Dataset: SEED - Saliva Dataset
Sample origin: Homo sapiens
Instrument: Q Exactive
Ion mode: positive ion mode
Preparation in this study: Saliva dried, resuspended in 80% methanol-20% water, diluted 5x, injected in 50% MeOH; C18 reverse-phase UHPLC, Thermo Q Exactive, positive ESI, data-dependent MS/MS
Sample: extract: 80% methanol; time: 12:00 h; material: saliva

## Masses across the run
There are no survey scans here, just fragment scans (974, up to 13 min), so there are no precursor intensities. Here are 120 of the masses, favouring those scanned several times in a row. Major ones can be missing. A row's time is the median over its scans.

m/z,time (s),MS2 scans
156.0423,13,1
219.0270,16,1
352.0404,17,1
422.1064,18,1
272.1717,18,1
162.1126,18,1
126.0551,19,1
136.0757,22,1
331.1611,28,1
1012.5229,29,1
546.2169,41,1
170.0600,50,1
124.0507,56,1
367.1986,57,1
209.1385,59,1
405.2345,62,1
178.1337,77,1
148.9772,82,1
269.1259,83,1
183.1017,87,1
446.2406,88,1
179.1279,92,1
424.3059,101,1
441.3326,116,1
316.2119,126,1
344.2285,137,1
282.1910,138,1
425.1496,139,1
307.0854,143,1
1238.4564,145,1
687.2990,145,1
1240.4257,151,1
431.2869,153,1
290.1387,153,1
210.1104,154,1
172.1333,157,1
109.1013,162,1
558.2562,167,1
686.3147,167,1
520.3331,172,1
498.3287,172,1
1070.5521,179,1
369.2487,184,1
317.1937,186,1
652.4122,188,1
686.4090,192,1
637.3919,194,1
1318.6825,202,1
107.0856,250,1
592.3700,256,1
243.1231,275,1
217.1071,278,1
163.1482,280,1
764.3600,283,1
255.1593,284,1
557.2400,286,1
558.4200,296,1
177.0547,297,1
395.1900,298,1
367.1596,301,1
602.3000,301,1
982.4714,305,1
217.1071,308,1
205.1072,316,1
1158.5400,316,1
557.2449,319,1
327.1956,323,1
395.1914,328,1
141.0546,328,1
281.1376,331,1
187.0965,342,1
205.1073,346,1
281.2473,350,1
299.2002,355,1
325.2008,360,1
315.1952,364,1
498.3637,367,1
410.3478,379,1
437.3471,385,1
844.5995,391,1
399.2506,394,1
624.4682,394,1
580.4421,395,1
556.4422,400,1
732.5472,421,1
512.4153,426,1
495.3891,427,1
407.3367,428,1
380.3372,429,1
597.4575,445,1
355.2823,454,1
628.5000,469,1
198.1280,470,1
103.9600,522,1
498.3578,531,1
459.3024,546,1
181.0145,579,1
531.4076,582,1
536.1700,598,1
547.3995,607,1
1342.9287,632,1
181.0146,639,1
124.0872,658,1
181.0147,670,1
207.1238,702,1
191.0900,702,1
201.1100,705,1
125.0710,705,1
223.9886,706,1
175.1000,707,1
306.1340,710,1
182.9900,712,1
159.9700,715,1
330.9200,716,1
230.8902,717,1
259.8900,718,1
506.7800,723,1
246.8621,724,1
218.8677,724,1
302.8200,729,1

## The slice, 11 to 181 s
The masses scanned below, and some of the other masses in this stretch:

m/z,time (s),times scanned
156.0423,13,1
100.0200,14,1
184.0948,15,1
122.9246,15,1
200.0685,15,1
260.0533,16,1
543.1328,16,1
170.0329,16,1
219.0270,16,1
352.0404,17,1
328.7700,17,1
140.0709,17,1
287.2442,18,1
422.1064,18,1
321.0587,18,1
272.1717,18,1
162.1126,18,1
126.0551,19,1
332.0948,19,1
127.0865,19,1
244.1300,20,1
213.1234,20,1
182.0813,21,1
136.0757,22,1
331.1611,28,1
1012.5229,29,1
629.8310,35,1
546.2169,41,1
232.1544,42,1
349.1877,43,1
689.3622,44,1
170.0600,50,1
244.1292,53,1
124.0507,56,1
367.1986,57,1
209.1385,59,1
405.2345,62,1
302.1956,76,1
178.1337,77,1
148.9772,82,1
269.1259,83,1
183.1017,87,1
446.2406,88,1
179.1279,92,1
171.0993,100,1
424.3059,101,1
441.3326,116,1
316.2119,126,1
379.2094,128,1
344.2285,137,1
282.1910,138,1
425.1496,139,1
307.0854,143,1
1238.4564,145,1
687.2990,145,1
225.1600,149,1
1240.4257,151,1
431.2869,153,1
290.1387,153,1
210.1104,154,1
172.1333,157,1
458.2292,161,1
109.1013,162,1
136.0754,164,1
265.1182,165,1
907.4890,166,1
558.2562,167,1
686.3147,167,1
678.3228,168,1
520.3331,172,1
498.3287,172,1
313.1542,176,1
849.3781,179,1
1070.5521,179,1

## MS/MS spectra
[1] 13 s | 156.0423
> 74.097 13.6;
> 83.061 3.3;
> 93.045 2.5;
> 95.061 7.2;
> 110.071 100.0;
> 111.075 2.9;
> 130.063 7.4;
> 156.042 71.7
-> Reads as inorganic or metal-containing ion. This scan alone may not settle the call.

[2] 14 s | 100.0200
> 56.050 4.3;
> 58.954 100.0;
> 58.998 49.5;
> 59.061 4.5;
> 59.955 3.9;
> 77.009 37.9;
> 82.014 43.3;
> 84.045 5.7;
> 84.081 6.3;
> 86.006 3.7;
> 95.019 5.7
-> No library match. No confident formula.

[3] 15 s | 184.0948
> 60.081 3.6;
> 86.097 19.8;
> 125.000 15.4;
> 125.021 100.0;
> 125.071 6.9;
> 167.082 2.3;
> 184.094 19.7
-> Tentatively Carnitine, C[N+](C)(C)CC(O)CC(=O)O (C7H15NO3, [M+Na]+).
Annotated peaks:
86.097 = C5H12N+ loss of C2H3NaO3
125.021 = C4H6NaO3+ loss of C3H9N
184.094 = C7H15NNaO3+ (precursor)
Ranked candidates for C7H16NO3 [M+Na]+:
Carnitine, C[N+](C)(C)CC(O)CC(=O)O 0.64
something else 0.36

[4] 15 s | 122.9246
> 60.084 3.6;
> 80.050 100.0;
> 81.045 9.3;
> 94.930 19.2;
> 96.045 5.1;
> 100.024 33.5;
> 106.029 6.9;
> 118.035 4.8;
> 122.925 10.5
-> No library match. No confident formula. Losses from the precursor: CO to 94.930.

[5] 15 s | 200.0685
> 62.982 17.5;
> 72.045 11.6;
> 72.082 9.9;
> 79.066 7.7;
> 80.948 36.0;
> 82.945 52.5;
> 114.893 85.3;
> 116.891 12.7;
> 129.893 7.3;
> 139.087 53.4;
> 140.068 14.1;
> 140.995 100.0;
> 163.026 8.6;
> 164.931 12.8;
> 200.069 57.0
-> Elutes with scan 3, and together they fit one molecule, C7H15NO3, as [M+Na]+ there and [M+K]+ here. The ion is then C7H15KNO3+.

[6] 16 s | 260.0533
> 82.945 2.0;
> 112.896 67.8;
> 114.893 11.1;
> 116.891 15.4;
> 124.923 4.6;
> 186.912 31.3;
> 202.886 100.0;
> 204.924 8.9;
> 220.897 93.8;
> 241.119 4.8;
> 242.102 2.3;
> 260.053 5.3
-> Reads as inorganic or metal-containing ion.

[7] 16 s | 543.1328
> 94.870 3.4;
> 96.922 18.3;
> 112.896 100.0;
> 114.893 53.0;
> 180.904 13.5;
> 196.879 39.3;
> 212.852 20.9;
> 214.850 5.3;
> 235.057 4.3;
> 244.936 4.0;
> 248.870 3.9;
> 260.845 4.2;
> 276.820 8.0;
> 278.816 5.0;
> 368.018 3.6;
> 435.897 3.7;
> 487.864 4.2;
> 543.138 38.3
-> Composition C21H28NaO15+; not identified further. This scan alone may not settle the call. Much of the strong signal is not assigned to this ion.

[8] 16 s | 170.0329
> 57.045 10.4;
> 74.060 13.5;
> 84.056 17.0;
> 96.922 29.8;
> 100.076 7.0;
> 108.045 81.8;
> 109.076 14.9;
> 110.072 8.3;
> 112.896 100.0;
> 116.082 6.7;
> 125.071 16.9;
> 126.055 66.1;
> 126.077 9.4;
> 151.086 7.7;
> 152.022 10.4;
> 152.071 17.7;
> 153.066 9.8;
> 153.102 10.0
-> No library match. No confident formula. Losses from the precursor: H2O to 152.022. Small ions: 57.045 C2H5N2+.

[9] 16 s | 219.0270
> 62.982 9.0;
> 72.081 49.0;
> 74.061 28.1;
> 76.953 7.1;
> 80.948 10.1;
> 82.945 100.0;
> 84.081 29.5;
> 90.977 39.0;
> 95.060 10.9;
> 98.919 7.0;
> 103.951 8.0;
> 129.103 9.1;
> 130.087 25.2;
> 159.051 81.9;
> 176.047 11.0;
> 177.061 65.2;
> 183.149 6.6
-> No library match. No confident formula. Small ions: 74.061 C3H8NO+.

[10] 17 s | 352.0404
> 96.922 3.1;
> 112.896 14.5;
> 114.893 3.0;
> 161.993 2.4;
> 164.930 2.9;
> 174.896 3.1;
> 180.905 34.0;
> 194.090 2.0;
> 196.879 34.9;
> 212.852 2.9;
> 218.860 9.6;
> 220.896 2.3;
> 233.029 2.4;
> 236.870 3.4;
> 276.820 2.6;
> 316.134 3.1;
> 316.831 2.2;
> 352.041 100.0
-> Reads as inorganic or metal-containing ion.

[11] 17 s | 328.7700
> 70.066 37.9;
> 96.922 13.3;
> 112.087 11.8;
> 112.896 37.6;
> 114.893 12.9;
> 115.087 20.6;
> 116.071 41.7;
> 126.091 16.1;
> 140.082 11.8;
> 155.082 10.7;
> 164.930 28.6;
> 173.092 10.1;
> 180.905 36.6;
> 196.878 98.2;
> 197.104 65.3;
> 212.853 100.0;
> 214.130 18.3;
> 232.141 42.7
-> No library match. No confident formula. Small ions: 126.091 C7H12NO+, 116.071 C5H10NO2+, 115.087 C5H11N2O+, 112.087 C5H10N3+, 70.066 C4H8N+.

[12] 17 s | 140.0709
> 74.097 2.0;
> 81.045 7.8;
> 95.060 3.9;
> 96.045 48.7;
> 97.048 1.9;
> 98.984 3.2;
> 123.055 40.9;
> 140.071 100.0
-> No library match. No confident formula. Small ions: 96.045 C5H6NO+, 95.060 C5H7N2+, 81.045 C4H5N2+.

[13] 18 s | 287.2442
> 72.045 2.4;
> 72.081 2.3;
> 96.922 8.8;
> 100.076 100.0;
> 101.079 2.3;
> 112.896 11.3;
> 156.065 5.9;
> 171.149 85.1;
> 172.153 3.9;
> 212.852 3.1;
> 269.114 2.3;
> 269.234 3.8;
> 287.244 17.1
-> Likely N1,N12-Diacetylspermine, CC(=O)NCCCNCCCCNCCCNC(C)=O (C14H30N4O2, [M+H]+). Likely class: Carboximidic acids and derivatives.
Annotated peaks:
100.076 = C5H10NO+ (piece *CCCNC(C)=O)
171.149 = C9H19N2O+ (piece *CCCCNCCCNC(C)=O)
287.244 = C14H31N4O2+ (precursor)
Ranked candidates for C14H30N4O2 [M+H]+:
N1,N12-Diacetylspermine, CC(=O)NCCCNCCCCNCCCNC(C)=O 0.71
something else 0.29

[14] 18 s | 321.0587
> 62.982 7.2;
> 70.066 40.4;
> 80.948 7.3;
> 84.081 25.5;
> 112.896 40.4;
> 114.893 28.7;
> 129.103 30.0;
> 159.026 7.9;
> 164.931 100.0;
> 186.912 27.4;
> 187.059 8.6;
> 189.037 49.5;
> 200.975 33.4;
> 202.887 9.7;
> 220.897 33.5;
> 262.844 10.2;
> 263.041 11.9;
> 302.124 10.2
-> Reads as inorganic or metal-containing ion. This scan alone may not settle the call.

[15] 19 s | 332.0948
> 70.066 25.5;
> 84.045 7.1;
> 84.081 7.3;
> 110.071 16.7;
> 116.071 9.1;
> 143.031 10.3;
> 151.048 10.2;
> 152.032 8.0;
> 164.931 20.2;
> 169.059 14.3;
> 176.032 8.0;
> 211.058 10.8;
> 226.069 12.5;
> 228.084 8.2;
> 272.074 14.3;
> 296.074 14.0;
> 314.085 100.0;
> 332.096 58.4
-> C11H19NNaO9+; most likely C11H19NO9 as [M+Na]+. No structure assigned.
Annotated peaks:
70.066 = C4H8N+
84.045 = C4H6NO+
84.081 = C5H10N+
116.071 = C5H10NO2+
143.031 = C4H8NaO4+ loss of C7H11NO5
152.032 = C5H7NNaO3+ loss of C6H12O6
211.058 = C8H12NaO5+ loss of C3H7NO4
226.069 = C8H13NNaO5+ loss of C3H6O4
228.084 = C8H15NNaO5+ loss of C3H4O4
272.074 = C9H15NNaO7+ loss of C2H4O2
314.085 = C11H17NNaO8+ loss of H2O
332.096 = C11H19NNaO9+ (precursor)
Ranked candidates for C11H19NO9 [M+Na]+:
N-acetylneuraminate, CC(=O)NC1C(O)CC(O)(C(=O)O)OC1C(O)C(O)CO 0.28
CC(=O)NC(O)(CC(=O)C(=O)O)CC(O)C(O)C(O)CO 0.08
CC(=O)N(O)C1C(O)CC(O)(C(=O)O)OC1CC(O)CO 0.07
CC(=O)NC1CC(O)(C(=O)O)OC(C(O)C(O)CO)C1O 0.07
something else 0.50

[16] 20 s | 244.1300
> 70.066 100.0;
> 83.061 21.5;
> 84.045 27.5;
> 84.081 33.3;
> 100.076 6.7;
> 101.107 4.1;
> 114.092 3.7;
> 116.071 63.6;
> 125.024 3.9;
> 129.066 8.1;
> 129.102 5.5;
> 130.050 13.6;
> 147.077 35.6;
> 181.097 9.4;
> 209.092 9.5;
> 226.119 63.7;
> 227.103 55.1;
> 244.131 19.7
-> Tentatively glutaminylproline, NC(=O)CCC(N)C(=O)N1CCCC1C(=O)O or a related isomer (C10H17N3O4, [M+H]+). Likely class: Carboxylic acids and derivatives.
Annotated peaks:
70.066 = C4H8N+ loss of C6H10N2O4
83.061 = C4H7N2+ loss of C6H11NO4
84.045 = C4H6NO+ loss of C6H12N2O3
84.081 = C5H10N+ loss of C5H8N2O4
100.076 = C5H10NO+ loss of C5H8N2O3
101.107 = C5H13N2+ loss of C5H5NO4
116.071 = C5H10NO2+ loss of C5H8N2O2
129.066 = C5H9N2O2+ loss of C5H9NO2
129.102 = C6H13N2O+ loss of C4H5NO3
130.050 = C5H8NO3+ loss of C5H10N2O
147.077 = C5H11N2O3+ loss of C5H7NO
181.097 = C9H13N2O2+ loss of CH5NO2
209.092 = C10H13N2O3+ loss of H2O + NH3
226.119 = C10H16N3O3+ loss of H2O
227.103 = C10H15N2O4+ loss of NH3
244.131 = C10H18N3O4+ (precursor)

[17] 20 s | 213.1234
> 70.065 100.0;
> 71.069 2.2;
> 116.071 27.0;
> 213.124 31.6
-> [M+H]+ of C10H16N2O3; probably Pro-Pro, O=C(O)C1CCCN1C(=O)C1CCCN1 or a near isomer. Likely class: Carboxylic acids and derivatives.
Annotated peaks:
70.065 = C4H8N+ loss of C6H9NO3
116.071 = C5H10NO2+ loss of C5H7NO
213.124 = C10H17N2O3+ (precursor)

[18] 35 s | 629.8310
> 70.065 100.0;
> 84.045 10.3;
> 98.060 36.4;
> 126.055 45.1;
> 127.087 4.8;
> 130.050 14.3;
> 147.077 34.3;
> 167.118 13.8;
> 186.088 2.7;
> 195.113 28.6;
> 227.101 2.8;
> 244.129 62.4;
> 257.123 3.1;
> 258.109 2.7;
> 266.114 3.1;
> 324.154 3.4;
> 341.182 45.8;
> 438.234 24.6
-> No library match. No confident formula. Small ions: 167.118 C9H15N2O+, 147.077 C5H11N2O3+, 130.050 C5H8NO3+, 126.055 C6H8NO2+, 98.060 C5H8NO+, 84.045 C4H6NO+, 70.065 C4H8N+.

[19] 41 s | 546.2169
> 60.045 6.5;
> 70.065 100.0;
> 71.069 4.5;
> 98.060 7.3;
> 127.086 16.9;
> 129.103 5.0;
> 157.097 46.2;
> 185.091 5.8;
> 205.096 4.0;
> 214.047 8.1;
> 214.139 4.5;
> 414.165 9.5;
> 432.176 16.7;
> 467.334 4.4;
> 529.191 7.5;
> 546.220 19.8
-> Tentatively CC(C)CC(NC(=O)C(N)Cc1ccc(O)cc1)C(=O)NC(CC(=O)O)C(=O)NC(CC(N)=O)C(=O)O or a related isomer (C23H33N5O9, [M+Na]+). Likely class: Polypeptides. Another ion of the same compound would help confirm this.
Annotated peaks:
60.045 = C2H6NO+
70.065 = C4H8N+
98.060 = C5H8NO+
127.086 = C6H11N2O+
129.103 = C6H13N2O+
157.097 = C7H13N2O2+
214.047 = C10H9NNaO3+
529.191 = C23H30N4NaO9+ loss of NH3
546.220 = C23H33N5NaO9+ (precursor)

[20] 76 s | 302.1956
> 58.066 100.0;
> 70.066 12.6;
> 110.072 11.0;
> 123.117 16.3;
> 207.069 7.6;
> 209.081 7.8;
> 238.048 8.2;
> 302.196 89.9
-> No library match. Ranked ion formulas (unconfirmed): C15H28NO5+ 0.19. Small ions: 123.117 C9H15+, 110.072 C5H8N3+, 70.066 C4H8N+, 58.066 C3H8N+.

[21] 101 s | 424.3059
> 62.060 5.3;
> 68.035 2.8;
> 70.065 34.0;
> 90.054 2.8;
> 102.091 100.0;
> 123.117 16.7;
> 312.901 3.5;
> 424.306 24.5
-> Composition C24H42NO5+; not identified further.
Annotated peaks:
62.060 = C2H8NO+
70.065 = C4H8N+
102.091 = C5H12NO+
123.117 = C9H15+
424.306 = C24H42NO5+ (precursor)

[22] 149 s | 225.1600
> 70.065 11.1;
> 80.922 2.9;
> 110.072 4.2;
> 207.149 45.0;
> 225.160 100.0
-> Composition C12H21N2O2+; not identified further.
Annotated peaks:
70.065 = C4H8N+ loss of C8H13NO2
207.149 = C12H19N2O+ loss of H2O
225.160 = C12H21N2O2+ (precursor)

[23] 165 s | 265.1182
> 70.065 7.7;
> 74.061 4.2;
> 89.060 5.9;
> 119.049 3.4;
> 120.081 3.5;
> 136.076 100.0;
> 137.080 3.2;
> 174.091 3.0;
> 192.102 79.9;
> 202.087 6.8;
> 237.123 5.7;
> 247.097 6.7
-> Composition C13H17N2O4+; not identified further. Likely class: Carboxylic acids and derivatives.
Annotated peaks:
70.065 = C4H8N+ loss of C9H9NO4
74.061 = C3H8NO+ loss of C10H9NO3
89.060 = C4H9O2+ loss of C9H8N2O2
136.076 = C8H10NO+ loss of C5H7NO3
192.102 = C11H14NO2+ loss of C2H3NO2
202.087 = C12H12NO2+ loss of CH5NO2
237.123 = C12H17N2O3+ loss of CO

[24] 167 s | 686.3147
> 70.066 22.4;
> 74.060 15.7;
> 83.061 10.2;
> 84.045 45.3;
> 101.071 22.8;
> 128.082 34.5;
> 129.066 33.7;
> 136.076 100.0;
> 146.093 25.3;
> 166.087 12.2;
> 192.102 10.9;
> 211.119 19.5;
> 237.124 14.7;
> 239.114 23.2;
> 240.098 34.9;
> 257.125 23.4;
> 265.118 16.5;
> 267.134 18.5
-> C32H44N7O10+; most likely C32H43N7O10 as [M+H]+. No structure assigned. Likely class: Polypeptides.
Annotated peaks:
70.066 = C4H8N+
74.060 = C3H8NO+
83.061 = C4H7N2+
84.045 = C4H6NO+
101.071 = C4H9N2O+
128.082 = C5H10N3O+
129.066 = C5H9N2O2+
136.076 = C8H10NO+
146.093 = C5H12N3O2+
166.087 = C9H12NO2+
192.102 = C11H14NO2+
211.119 = C9H15N4O2+
237.124 = C12H17N2O3+
239.114 = C10H15N4O3+
240.098 = C10H14N3O4+
257.125 = C10H17N4O4+
265.118 = C13H17N2O4+
267.134 = C13H19N2O4+
Ranked candidates for C32H43N7O10 [M+H]+:
CC(O)C(NC(=O)C(Cc1ccc(O)cc1)NC(=O)C(CCC(N)=O)NC(=O)C(N)CCC(N)=O)C(=O)NC(Cc1ccccc1)C(=O)O (in silico) 0.21
something else 0.79

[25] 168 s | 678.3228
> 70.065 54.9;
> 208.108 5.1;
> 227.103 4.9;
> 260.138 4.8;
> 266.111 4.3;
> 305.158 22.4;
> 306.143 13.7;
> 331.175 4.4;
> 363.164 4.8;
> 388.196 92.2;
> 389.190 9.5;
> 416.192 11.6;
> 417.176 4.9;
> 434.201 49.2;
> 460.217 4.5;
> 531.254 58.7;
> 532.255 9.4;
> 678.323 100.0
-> C32H45N7NaO8+; most likely C32H45N7O8 as [M+Na]+. No structure assigned.
Annotated peaks:
70.065 = C4H8N+
208.108 = C10H14N3O2+
266.111 = C10H17N3NaO4+
306.143 = C13H21N3NaO4+
531.254 = C23H36N6NaO7+ loss of C9H9NO
678.323 = C32H45N7NaO8+ (precursor)

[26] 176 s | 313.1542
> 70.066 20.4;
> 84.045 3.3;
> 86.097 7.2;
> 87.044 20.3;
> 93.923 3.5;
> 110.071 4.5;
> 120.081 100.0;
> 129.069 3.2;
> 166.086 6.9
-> [M+H]+ of C18H20N2O3: Phe-Phe, NC(Cc1ccccc1)C(=O)NC(Cc1ccccc1)C(=O)O, or an isomer much like it. Likely class: Carboxylic acids and derivatives.
Annotated peaks:
70.066 = C4H8N+
86.097 = C5H12N+
87.044 = C4H7O2+
120.081 = C8H10N+ loss of C10H11NO3
166.086 = C9H12NO2+ loss of C9H9NO

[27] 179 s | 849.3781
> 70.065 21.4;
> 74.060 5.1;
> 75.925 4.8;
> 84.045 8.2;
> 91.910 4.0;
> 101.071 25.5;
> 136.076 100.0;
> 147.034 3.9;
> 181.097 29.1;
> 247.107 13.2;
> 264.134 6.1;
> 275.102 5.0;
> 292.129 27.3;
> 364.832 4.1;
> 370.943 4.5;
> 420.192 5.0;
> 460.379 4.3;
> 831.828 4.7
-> C41H53N8O12+; most likely C41H52N8O12 as [M+H]+. No structure assigned. Likely class: Polypeptides.
Annotated peaks:
70.065 = C4H8N+
74.060 = C3H8NO+
84.045 = C4H6NO+
101.071 = C4H9N2O+
136.076 = C8H10NO+
181.097 = C9H13N2O2+
247.107 = C11H13N5O2+•
264.134 = C13H18N3O3+
275.102 = C14H15N2O4+
292.129 = C14H18N3O4+
Ranked candidates for C41H52N8O12 [M+H]+:
CC(O)C(NC(=O)C(Cc1ccc(O)cc1)NC(=O)C(CCC(N)=O)NC(=O)C(CCC(N)=O)NC(=O)C(N)Cc1ccc(O)cc1)C(=O)NC(Cc1ccccc1)C(=O)O (in silico) 0.17
something else 0.83

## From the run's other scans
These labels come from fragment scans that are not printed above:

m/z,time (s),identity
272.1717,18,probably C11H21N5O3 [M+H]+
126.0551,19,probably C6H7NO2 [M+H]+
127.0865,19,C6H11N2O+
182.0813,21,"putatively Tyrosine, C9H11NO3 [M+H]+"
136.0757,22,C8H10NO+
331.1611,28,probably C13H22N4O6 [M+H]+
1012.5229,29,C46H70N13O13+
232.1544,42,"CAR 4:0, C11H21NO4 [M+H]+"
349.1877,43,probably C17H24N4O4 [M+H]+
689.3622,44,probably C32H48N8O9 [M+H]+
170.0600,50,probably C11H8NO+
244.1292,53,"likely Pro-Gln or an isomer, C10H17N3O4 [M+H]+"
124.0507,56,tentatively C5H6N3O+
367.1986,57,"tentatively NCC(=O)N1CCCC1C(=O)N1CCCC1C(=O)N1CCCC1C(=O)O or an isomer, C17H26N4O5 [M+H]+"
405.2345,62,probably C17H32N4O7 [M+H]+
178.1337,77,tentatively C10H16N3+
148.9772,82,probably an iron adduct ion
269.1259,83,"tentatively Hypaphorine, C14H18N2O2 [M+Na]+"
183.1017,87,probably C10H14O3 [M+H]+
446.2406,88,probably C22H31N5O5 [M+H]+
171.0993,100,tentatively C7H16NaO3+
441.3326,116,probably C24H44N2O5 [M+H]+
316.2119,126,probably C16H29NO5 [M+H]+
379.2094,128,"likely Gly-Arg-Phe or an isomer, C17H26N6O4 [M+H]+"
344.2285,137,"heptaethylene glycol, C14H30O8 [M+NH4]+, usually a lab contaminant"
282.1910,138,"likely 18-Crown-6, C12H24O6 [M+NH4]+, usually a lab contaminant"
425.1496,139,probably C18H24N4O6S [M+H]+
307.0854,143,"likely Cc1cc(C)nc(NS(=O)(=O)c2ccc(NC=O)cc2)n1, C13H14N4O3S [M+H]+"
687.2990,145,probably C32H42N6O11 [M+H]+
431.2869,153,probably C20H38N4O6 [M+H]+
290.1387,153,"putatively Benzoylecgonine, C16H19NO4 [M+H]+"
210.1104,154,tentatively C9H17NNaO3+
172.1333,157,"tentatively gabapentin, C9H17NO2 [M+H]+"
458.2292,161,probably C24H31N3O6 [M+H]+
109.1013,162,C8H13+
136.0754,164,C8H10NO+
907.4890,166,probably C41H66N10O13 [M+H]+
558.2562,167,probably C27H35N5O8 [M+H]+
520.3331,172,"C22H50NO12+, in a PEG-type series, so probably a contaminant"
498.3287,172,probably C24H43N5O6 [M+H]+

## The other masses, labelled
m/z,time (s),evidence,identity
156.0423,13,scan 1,probably an inorganic or metal-containing ion
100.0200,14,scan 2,unknown
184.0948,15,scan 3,"tentatively Carnitine, C7H15NO3 [M+Na]+"
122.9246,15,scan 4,unknown
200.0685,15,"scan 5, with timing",probably [M+K]+ of the molecule that gives 184.0948 (tentatively Carnitine)
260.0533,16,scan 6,probably an inorganic or metal-containing ion
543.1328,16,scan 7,probably C21H28NaO15+ (the spectrum may be mixed)
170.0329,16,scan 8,unknown
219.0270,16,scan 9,unknown
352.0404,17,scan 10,probably an inorganic or metal-containing ion
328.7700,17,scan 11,unknown
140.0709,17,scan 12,unknown
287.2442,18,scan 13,"likely N1,N12-Diacetylspermine, C14H30N4O2 [M+H]+"
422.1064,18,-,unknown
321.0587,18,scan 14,probably an inorganic or metal-containing ion
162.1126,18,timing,probably [M+H]+ of the molecule that gives 184.0948 (tentatively Carnitine)
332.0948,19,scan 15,probably C11H19NO9 [M+Na]+
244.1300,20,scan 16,"tentatively glutaminylproline or an isomer, C10H17N3O4 [M+H]+"
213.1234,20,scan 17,"likely Pro-Pro or an isomer, C10H16N2O3 [M+H]+"
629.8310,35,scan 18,unknown
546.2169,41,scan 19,"tentatively CC(C)CC(NC(=O)C(N)Cc1ccc(O)cc1)C(=O)NC(CC(=O)O)C(=O)NC(CC(N)=O)C(=O)O or an isomer, C23H33N5O9 [M+Na]+"
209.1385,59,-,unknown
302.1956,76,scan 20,unknown
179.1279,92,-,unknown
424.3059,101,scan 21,C24H42NO5+
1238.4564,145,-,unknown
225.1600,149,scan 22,C12H21N2O2+
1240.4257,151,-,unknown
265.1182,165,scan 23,C13H17N2O4+
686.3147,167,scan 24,probably C32H43N7O10 [M+H]+
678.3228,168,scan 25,probably C32H45N7O8 [M+Na]+
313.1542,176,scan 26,"Phe-Phe or an isomer, C18H20N2O3 [M+H]+"
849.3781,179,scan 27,probably C41H52N8O12 [M+H]+
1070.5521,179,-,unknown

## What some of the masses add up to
- At 15 s, 3 masses probably come from one molecule, tentatively Carnitine (C7H15NO3): 184.0948 [M+Na]+, 162.1126 [M+H]+ and 200.0685 [M+K]+.